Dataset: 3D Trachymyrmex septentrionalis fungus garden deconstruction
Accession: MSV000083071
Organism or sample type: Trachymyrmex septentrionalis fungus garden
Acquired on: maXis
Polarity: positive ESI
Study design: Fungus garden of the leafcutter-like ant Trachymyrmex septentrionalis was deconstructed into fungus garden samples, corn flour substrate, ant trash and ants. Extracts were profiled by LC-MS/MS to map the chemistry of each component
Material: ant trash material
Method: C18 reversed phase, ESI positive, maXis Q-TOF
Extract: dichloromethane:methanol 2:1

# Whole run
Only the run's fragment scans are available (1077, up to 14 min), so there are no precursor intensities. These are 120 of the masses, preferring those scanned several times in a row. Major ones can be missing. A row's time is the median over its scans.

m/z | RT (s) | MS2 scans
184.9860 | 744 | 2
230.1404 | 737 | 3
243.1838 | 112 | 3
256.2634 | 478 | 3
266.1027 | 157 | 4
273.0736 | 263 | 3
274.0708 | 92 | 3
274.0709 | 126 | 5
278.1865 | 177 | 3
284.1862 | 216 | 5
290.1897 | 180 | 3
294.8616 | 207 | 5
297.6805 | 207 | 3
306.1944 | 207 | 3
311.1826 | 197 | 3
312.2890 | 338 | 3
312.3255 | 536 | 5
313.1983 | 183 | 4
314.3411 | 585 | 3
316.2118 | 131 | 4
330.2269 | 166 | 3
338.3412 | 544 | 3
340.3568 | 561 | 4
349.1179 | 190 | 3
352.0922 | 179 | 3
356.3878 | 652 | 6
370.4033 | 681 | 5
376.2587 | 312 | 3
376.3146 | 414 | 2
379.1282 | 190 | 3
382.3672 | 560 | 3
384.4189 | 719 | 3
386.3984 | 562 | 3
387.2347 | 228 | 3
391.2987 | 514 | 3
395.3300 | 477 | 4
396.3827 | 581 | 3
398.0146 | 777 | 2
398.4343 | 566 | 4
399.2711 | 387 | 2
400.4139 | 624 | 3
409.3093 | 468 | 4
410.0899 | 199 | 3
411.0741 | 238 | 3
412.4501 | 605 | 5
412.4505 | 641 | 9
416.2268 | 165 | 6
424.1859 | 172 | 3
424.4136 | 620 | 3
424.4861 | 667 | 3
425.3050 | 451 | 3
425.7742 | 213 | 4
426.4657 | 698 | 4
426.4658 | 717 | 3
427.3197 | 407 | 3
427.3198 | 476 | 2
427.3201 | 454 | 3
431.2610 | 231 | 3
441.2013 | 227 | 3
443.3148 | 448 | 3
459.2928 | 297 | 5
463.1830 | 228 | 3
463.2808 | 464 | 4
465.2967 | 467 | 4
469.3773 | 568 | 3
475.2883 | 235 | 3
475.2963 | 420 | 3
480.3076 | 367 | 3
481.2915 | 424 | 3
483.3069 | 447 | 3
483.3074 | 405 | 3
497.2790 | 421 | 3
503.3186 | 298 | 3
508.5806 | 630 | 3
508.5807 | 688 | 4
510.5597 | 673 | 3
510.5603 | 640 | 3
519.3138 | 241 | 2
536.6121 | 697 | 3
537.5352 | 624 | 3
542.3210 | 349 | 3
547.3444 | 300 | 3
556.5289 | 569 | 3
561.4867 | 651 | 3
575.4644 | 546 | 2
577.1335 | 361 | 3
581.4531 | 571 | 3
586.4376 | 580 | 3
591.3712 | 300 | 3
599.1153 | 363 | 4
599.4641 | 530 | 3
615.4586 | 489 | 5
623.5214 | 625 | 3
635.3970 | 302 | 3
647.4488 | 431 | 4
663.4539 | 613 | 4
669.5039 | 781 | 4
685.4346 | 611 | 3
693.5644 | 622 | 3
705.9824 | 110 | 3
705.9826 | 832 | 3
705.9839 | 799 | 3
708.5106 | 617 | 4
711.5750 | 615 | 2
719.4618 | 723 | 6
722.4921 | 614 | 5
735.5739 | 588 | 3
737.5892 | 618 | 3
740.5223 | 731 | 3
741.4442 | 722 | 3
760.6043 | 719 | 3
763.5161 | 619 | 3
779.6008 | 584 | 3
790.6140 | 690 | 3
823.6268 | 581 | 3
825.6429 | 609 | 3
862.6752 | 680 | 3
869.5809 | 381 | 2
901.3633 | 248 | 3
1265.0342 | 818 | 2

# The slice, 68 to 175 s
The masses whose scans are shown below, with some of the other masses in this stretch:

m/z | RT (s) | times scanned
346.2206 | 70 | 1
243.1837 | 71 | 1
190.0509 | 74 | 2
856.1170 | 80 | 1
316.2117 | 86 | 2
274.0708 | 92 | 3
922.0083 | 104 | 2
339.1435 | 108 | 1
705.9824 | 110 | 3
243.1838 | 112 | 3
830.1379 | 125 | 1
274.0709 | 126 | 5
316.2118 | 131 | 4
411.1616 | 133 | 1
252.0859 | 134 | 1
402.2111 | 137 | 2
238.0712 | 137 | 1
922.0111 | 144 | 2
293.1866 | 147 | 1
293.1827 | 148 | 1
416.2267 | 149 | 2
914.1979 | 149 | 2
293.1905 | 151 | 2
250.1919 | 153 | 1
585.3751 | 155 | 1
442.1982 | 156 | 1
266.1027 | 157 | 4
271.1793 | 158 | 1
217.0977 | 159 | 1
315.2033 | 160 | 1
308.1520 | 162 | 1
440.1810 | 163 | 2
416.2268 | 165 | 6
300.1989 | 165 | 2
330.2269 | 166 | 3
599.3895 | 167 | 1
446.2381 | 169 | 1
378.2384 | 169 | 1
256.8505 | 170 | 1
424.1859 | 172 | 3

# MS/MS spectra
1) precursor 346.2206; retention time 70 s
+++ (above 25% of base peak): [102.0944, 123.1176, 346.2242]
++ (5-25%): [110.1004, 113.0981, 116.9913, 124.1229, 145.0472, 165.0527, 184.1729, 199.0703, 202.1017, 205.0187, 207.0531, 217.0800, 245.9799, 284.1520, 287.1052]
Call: Best ion formula, uncertain: C17H32NO6+. This scan alone may not settle the call. Some main peaks are unassigned, so the spectrum may be mixed.

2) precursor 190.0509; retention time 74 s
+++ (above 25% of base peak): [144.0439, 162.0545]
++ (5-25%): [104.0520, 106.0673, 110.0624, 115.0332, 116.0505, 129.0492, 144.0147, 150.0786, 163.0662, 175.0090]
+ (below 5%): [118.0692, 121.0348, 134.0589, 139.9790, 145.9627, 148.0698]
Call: Best ion formula, uncertain: C10H8NO3+. This scan alone may not settle the call.

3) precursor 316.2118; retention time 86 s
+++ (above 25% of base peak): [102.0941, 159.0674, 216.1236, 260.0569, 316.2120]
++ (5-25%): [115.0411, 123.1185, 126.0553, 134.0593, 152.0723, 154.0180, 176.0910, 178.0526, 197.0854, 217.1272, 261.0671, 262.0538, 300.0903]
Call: Best ion formula, uncertain: C16H30NO5+. This scan alone may not settle the call.

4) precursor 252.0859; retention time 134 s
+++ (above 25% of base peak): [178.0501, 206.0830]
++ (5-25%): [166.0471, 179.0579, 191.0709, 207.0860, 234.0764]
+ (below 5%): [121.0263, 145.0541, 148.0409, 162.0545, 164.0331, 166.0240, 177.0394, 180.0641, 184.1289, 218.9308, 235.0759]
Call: C12H14NO5+; most likely C12H13NO5 as [M+H]+. No structure assigned.
Structure candidates for C12H13NO5 [M+H]+, most likely first:
  O=C(O)CCCN1Cc2c(O)cc(O)cc2C1=O (in silico): 0.19
  other: 0.81
Fragment ions:
  m/z 234.0764 C12H12NO4+ (H2O lost)
  m/z 206.0830 C11H12NO3+ (CH2O2 lost)
  m/z 191.0709 C11H11O3+ (CH3NO2 lost)
  m/z 179.0579 C9H9NO3+•
  m/z 178.0501 C9H8NO3+ (C3H6O2 lost)

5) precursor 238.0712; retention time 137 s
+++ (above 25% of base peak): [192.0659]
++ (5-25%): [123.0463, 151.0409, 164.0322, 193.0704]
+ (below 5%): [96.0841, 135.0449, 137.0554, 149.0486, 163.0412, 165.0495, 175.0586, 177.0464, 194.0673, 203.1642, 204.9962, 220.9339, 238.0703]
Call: C11H12NO5+; most likely C11H11NO5 as [M+H]+. No structure assigned. This scan alone may not settle the call.
Fragment ions:
  m/z 238.0703 C11H12NO5+ precursor
  m/z 192.0659 C10H10NO3+ (CH2O2 lost)

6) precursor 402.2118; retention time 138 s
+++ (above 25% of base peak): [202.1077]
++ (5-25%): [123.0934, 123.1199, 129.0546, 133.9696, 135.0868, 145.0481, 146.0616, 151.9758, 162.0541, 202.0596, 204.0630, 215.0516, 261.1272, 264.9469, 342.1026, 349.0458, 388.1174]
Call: C20H28N5O4+; most likely C20H27N5O4 as [M+H]+. No structure assigned. This scan alone may not settle the call.
Fragment ions:
  m/z 202.1077 C9H16NO4+
  m/z 146.0616 C9H8NO+
  m/z 129.0546 C6H9O3+

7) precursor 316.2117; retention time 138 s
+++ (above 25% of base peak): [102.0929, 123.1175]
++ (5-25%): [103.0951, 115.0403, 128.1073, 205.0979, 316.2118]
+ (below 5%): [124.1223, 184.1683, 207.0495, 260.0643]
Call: Composition C16H30NO5+; not identified further. This scan alone may not settle the call. Some main peaks are unassigned, so the spectrum may be mixed.

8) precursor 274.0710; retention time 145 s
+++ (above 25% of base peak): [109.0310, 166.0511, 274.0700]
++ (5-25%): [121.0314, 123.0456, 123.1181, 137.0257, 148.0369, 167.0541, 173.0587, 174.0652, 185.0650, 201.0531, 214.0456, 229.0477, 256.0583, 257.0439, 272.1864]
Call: By mass alone: 123.0456 C7H7O2+.

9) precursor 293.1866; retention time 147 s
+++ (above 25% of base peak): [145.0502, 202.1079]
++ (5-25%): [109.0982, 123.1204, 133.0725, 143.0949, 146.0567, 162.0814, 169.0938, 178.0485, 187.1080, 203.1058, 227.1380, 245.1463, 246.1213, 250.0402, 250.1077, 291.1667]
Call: Best ion formula, uncertain: C16H25N2O3+. This scan alone may not settle the call. Some main peaks are unassigned, so the spectrum may be mixed.

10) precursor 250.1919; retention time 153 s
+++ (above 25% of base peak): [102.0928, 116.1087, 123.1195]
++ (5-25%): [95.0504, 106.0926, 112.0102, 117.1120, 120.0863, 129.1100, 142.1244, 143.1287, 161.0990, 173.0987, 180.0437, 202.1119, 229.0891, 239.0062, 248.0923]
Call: By mass alone: 142.1244 C8H16NO+, 102.0928 C5H12NO+, 95.0504 C6H7O+.

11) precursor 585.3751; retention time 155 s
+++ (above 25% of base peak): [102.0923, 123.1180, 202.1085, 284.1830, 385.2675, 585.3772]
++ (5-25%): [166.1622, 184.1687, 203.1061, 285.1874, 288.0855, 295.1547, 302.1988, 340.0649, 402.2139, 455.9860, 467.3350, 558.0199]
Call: Best ion formula, uncertain: C30H53N2O9+.
Fragment ions:
  m/z 585.3772 C30H53N2O9+ precursor
  m/z 467.3350 C22H47N2O8+
  m/z 402.2139 C19H32NO8+
  m/z 302.1988 C15H28NO5+
  m/z 295.1547 C16H23O5+
  m/z 202.1085 C9H16NO4+
  m/z 123.1180 C9H15+
  m/z 102.0923 C5H12NO+

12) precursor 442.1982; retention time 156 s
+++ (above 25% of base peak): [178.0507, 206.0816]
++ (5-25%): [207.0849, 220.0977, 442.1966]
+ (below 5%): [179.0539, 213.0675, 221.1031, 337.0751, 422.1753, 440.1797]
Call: Best ion formula, uncertain: C23H28N3O6+.
Fragment ions:
  m/z 442.1966 C23H28N3O6+ precursor
  m/z 220.0977 C12H14NO3+
  m/z 206.0816 C11H12NO3+
  m/z 178.0507 C9H8NO3+

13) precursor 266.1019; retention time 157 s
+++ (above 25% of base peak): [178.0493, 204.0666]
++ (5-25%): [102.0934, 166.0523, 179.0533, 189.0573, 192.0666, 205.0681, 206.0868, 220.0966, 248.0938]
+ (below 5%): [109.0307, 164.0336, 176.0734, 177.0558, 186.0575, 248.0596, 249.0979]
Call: C13H16NO5+; most likely C13H15NO5 as [M+H]+. No structure assigned. This scan alone may not settle the call.
Fragment ions:
  m/z 248.0938 C13H14NO4+ (H2O lost)
  m/z 220.0966 C12H14NO3+ (CH2O2 lost)
  m/z 204.0666 C11H10NO3+ (C2H6O2 lost)
  m/z 192.0666 C10H10NO3+ (C3H6O2 lost)

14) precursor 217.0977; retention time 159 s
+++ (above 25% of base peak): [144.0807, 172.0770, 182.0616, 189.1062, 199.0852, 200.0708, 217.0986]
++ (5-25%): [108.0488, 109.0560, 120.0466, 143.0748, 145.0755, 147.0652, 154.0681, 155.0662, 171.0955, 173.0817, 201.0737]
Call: C12H13N2O2+; most likely C12H12N2O2 as [M+H]+. No structure assigned. This scan alone may not settle the call.
Structure candidates for C12H12N2O2 [M+H]+, most likely first:
  2-amino-5-(4-amino-3-hydroxyphenyl)phenol, Nc1ccc(-c2ccc(N)c(O)c2)cc1O: 0.30
  2-amino-4-(3-amino-4-hydroxyphenyl)phenol, Nc1cc(-c2ccc(O)c(N)c2)ccc1O: 0.06
  other: 0.64
Fragment ions:
  m/z 217.0986 C12H13N2O2+ precursor
  m/z 200.0708 C12H10NO2+ (NH3 lost)
  m/z 182.0616 C12H8NO+ (H2O + NH3 lost)
  m/z 172.0770 C11H10NO+ (CH3NO lost)
  m/z 144.0807 C10H10N+ (C2H3NO2 lost)

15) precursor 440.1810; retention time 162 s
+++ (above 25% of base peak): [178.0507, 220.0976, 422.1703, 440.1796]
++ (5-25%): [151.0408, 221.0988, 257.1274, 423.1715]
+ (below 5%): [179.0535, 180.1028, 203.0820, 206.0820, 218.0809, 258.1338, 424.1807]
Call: C23H26N3O6+; most likely C23H25N3O6 as [M+H]+. No structure assigned.
Fragment ions:
  m/z 440.1796 C23H26N3O6+ precursor
  m/z 422.1703 C23H24N3O5+ (H2O lost)
  m/z 257.1274 C12H19NO5+•
  m/z 220.0976 C12H14NO3+
  m/z 178.0507 C9H8NO3+

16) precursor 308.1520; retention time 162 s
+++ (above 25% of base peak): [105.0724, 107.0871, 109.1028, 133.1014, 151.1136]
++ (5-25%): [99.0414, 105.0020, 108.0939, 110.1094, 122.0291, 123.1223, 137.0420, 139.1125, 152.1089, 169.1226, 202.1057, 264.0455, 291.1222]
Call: Composition C13H26NO5S+; not identified further.
Fragment ions:
  m/z 169.1226 C10H17O2+
  m/z 139.1125 C9H15O+
  m/z 137.0420 C8H9S+
  m/z 133.1014 C10H13+
  m/z 109.1028 C8H13+
  m/z 107.0871 C8H11+
  m/z 105.0020 C3H5O2S+

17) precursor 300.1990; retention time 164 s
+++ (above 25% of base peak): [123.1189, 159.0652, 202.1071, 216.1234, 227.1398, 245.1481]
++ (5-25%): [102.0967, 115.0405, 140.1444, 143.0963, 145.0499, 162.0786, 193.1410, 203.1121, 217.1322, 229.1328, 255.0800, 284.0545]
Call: By mass alone: 140.1444 C9H18N+.

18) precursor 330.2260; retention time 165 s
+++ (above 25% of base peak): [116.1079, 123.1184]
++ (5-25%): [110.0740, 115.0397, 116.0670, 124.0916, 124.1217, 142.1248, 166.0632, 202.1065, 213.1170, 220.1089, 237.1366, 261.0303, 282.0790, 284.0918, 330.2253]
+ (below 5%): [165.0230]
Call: C17H32NO5+; most likely C17H31NO5 as [M+H]+. No structure assigned. This scan alone may not settle the call.
Fragment ions:
  m/z 330.2253 C17H32NO5+ precursor
  m/z 166.0632 C9H10O3+•
  m/z 123.1184 C9H15+
  m/z 116.1079 C6H14NO+
  m/z 115.0397 C5H7O3+

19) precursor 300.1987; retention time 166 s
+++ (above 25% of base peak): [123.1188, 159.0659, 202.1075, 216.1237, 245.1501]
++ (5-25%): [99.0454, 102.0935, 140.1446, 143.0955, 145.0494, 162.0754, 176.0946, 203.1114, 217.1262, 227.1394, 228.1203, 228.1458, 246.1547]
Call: By mass alone: 140.1446 C9H18N+, 99.0454 C5H7O2+.

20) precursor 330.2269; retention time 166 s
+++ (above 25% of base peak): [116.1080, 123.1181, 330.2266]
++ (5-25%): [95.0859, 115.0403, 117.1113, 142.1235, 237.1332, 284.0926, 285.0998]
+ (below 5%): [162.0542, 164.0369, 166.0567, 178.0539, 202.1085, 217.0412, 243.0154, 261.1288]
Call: Best ion formula, uncertain: C17H32NO5+. This scan alone may not settle the call.
Fragment ions:
  m/z 330.2266 C17H32NO5+ precursor
  m/z 142.1235 C8H16NO+
  m/z 123.1181 C9H15+
  m/z 116.1080 C6H14NO+
  m/z 115.0403 C5H7O3+
  m/z 95.0859 C7H11+

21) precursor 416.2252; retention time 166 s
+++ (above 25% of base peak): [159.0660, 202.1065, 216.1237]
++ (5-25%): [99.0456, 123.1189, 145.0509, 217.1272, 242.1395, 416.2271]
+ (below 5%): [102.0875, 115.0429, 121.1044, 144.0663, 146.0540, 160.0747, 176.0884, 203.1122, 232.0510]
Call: C20H34NO8+; most likely C20H33NO8 as [M+H]+. No structure assigned.
Structure candidates for C20H33NO8 [M+H]+, most likely first:
  COC(=O)CCC(=O)OCCN1C(C)(C)CC(OC(=O)CCC(=O)O)CC1(C)C (in silico): 0.17
  other: 0.83
Fragment ions:
  m/z 416.2271 C20H34NO8+ precursor
  m/z 242.1395 C12H20NO4+
  m/z 216.1237 C10H18NO4+
  m/z 159.0660 C7H11O4+
  m/z 145.0509 C6H9O4+

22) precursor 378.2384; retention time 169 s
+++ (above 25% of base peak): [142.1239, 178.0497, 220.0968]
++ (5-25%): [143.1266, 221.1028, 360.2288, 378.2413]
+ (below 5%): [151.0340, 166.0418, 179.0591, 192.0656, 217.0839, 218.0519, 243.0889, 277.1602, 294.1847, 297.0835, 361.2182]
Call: Best ion formula, uncertain: C20H32N3O4+.
Fragment ions:
  m/z 378.2413 C20H32N3O4+ precursor
  m/z 360.2288 C20H30N3O3+ (H2O lost)
  m/z 220.0968 C12H14NO3+
  m/z 178.0497 C9H8NO3+
  m/z 142.1239 C8H16NO+

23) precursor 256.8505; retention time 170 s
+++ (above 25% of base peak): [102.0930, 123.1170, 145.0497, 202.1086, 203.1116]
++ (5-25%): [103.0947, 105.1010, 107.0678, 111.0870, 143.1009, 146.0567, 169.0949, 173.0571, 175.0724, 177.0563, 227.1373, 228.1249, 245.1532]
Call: Unassigned.

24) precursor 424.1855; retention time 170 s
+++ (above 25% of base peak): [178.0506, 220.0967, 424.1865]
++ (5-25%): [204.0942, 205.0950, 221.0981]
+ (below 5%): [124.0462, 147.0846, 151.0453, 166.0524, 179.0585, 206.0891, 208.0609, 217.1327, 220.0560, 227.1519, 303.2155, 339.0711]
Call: C23H26N3O5+; most likely C23H25N3O5 as [M+H]+. No structure assigned.
Fragment ions:
  m/z 424.1865 C23H26N3O5+ precursor
  m/z 220.0967 C12H14NO3+
  m/z 208.0609 C10H10NO4+
  m/z 204.0942 C16H12+•
  m/z 179.0585 C9H9NO3+•
  m/z 178.0506 C9H8NO3+

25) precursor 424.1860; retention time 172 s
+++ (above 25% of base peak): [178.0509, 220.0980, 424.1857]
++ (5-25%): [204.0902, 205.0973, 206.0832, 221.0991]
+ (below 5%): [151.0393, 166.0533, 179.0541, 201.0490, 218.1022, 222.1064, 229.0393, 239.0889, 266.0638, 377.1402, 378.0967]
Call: C23H26N3O5+; most likely C23H25N3O5 as [M+H]+. No structure assigned.
Fragment ions:
  m/z 424.1857 C23H26N3O5+ precursor
  m/z 220.0980 C12H14NO3+
  m/z 206.0832 C11H12NO3+
  m/z 205.0973 C11H13N2O2+
  m/z 204.0902 C11H12N2O2+•
  m/z 178.0509 C9H8NO3+
  m/z 151.0393 C8H7O3+

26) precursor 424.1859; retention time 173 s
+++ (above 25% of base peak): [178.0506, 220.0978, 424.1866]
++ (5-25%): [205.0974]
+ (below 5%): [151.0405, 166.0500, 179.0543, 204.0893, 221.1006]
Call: C23H26N3O5+; most likely C23H25N3O5 as [M+H]+. No structure assigned.
Fragment ions:
  m/z 424.1866 C23H26N3O5+ precursor
  m/z 220.0978 C12H14NO3+
  m/z 205.0974 C11H13N2O2+
  m/z 204.0893 C11H12N2O2+•
  m/z 178.0506 C9H8NO3+
  m/z 151.0405 C8H7O3+

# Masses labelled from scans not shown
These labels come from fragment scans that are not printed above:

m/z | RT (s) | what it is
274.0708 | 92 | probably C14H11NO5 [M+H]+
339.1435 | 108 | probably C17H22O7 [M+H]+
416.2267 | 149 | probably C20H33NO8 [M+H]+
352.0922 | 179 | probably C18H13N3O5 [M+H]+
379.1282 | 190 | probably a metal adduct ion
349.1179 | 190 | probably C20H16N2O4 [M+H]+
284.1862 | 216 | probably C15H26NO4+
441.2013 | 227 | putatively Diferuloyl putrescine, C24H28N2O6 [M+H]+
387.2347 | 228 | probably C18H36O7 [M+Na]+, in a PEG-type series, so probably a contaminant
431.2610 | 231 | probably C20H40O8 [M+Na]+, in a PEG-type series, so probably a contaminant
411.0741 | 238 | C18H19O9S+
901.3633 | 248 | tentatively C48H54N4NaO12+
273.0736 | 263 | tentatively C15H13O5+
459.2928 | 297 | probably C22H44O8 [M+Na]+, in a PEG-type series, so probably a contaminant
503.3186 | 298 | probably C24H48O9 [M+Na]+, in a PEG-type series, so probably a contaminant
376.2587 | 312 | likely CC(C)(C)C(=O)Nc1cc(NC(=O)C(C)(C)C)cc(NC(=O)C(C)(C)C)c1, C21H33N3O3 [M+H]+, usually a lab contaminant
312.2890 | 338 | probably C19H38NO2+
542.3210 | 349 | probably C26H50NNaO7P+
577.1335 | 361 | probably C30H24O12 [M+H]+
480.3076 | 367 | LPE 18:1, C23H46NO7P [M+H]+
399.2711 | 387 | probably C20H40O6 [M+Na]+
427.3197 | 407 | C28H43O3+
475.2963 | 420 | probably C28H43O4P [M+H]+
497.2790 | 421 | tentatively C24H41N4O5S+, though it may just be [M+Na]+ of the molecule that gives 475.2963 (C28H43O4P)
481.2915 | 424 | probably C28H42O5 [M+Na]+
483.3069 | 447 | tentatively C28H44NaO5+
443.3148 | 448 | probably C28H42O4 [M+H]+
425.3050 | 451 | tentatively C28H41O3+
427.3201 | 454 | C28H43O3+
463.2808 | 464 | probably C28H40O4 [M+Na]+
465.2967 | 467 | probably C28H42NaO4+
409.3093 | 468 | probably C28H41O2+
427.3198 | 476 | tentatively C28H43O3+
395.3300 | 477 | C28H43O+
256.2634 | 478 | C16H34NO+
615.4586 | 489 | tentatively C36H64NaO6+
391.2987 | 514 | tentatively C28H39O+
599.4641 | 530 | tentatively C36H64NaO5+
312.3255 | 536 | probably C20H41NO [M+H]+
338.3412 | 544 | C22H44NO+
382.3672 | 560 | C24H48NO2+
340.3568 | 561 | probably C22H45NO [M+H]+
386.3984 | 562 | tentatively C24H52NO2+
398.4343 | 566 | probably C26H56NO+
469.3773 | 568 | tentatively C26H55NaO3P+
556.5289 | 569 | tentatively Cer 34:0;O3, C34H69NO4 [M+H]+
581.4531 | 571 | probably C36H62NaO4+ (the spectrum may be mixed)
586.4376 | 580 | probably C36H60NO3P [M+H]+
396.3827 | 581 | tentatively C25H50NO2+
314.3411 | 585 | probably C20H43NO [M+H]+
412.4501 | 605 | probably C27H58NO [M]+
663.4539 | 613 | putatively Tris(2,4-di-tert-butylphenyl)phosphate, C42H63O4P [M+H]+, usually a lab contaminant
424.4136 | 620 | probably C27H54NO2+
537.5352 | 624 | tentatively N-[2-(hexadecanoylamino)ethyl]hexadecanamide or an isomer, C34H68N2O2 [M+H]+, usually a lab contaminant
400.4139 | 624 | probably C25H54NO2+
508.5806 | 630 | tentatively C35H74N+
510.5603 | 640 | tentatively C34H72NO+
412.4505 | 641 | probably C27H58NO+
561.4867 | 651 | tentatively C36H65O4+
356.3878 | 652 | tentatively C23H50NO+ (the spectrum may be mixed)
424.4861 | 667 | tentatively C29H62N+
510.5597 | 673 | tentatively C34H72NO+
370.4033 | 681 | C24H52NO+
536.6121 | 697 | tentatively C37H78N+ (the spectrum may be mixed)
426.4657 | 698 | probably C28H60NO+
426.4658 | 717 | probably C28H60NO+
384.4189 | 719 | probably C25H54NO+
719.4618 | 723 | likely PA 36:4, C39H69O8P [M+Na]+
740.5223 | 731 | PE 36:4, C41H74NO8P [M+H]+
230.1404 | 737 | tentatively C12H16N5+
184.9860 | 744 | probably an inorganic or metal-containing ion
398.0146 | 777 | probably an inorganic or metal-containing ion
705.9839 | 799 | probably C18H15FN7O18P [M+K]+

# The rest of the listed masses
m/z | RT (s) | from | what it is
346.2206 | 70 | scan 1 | tentatively C17H32NO6+ (the spectrum may be mixed)
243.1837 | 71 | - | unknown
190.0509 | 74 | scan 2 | tentatively C10H8NO3+
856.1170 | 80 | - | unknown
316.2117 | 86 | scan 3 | tentatively C16H30NO5+
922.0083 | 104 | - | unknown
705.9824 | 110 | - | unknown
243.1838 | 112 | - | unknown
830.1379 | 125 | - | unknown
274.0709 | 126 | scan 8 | unknown
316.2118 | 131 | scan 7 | probably C16H30NO5+ (the spectrum may be mixed)
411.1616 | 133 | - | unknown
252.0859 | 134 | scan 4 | probably C12H13NO5 [M+H]+
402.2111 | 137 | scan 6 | probably C20H27N5O4 [M+H]+
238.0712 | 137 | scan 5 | probably C11H11NO5 [M+H]+
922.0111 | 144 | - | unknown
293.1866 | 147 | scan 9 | tentatively C16H25N2O3+ (the spectrum may be mixed)
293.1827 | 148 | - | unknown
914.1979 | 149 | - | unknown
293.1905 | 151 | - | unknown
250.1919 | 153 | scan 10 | unknown
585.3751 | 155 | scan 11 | tentatively C30H53N2O9+
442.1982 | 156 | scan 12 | tentatively C23H28N3O6+
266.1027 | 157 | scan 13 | probably C13H15NO5 [M+H]+
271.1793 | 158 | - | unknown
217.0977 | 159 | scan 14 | probably C12H12N2O2 [M+H]+
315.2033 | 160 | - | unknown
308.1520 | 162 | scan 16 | C13H26NO5S+
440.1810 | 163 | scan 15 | probably C23H25N3O6 [M+H]+
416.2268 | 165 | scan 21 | probably C20H33NO8 [M+H]+
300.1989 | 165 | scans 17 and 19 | unknown
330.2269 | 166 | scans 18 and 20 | probably C17H31NO5 [M+H]+
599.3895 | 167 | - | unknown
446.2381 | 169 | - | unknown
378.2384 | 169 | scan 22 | tentatively C20H32N3O4+
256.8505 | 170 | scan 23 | unknown
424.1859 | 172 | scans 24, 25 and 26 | probably C23H25N3O5 [M+H]+
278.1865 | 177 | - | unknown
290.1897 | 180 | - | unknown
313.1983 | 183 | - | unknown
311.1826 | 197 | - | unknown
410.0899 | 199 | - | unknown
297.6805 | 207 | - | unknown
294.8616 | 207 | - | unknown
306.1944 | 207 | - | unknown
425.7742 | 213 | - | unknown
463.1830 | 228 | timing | probably [M+Na]+ of the molecule that gives 441.2013 (putatively Diferuloyl putrescine)
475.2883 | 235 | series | likely an ethoxylated polymer, one of a series with steps of C2H4O
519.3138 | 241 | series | likely an ethoxylated polymer, one of a series with steps of C2H4O
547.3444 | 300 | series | likely an ethoxylated polymer, one of a series with steps of C2H4O
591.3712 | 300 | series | likely an ethoxylated polymer, one of a series with steps of C2H4O
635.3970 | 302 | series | likely an ethoxylated polymer, one of a series with steps of C2H4O
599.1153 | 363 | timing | probably [M+Na]+ of the molecule that gives 577.1335 (C30H24O12)
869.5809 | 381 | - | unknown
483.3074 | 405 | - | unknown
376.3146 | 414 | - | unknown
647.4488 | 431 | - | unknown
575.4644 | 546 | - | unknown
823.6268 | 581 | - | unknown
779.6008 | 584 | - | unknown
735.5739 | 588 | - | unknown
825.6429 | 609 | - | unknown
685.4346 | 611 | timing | probably [M+Na]+ of the molecule that gives 663.4539 (putatively Tris(2,4-di-tert-butylphenyl)phosphate), usually a lab contaminant
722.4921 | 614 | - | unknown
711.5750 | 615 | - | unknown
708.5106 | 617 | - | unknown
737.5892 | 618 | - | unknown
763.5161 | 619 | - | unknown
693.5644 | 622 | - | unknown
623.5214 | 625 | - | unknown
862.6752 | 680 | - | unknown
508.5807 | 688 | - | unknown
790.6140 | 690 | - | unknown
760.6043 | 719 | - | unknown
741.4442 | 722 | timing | probably [M+2Na-H]+ of the molecule that gives 719.4618 (likely PA 36:4)
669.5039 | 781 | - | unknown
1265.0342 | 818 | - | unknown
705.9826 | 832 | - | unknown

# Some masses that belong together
- At 227 s, 2 masses probably come from one molecule, putatively Diferuloyl putrescine (C24H28N2O6): 441.2013 [M+H]+ and 463.1830 [M+Na]+.
- At 361 s, 2 masses probably come from one molecule, C30H24O12: 577.1335 [M+H]+ and 599.1153 [M+Na]+.
- At 613 s, 2 masses probably come from one molecule, putatively Tris(2,4-di-tert-butylphenyl)phosphate (C42H63O4P), usually a lab contaminant: 663.4539 [M+H]+ and 685.4346 [M+Na]+.
- At 723 s, 2 masses probably come from one molecule, likely PA 36:4 (C39H69O8P): 719.4618 [M+Na]+ and 741.4442 [M+2Na-H]+.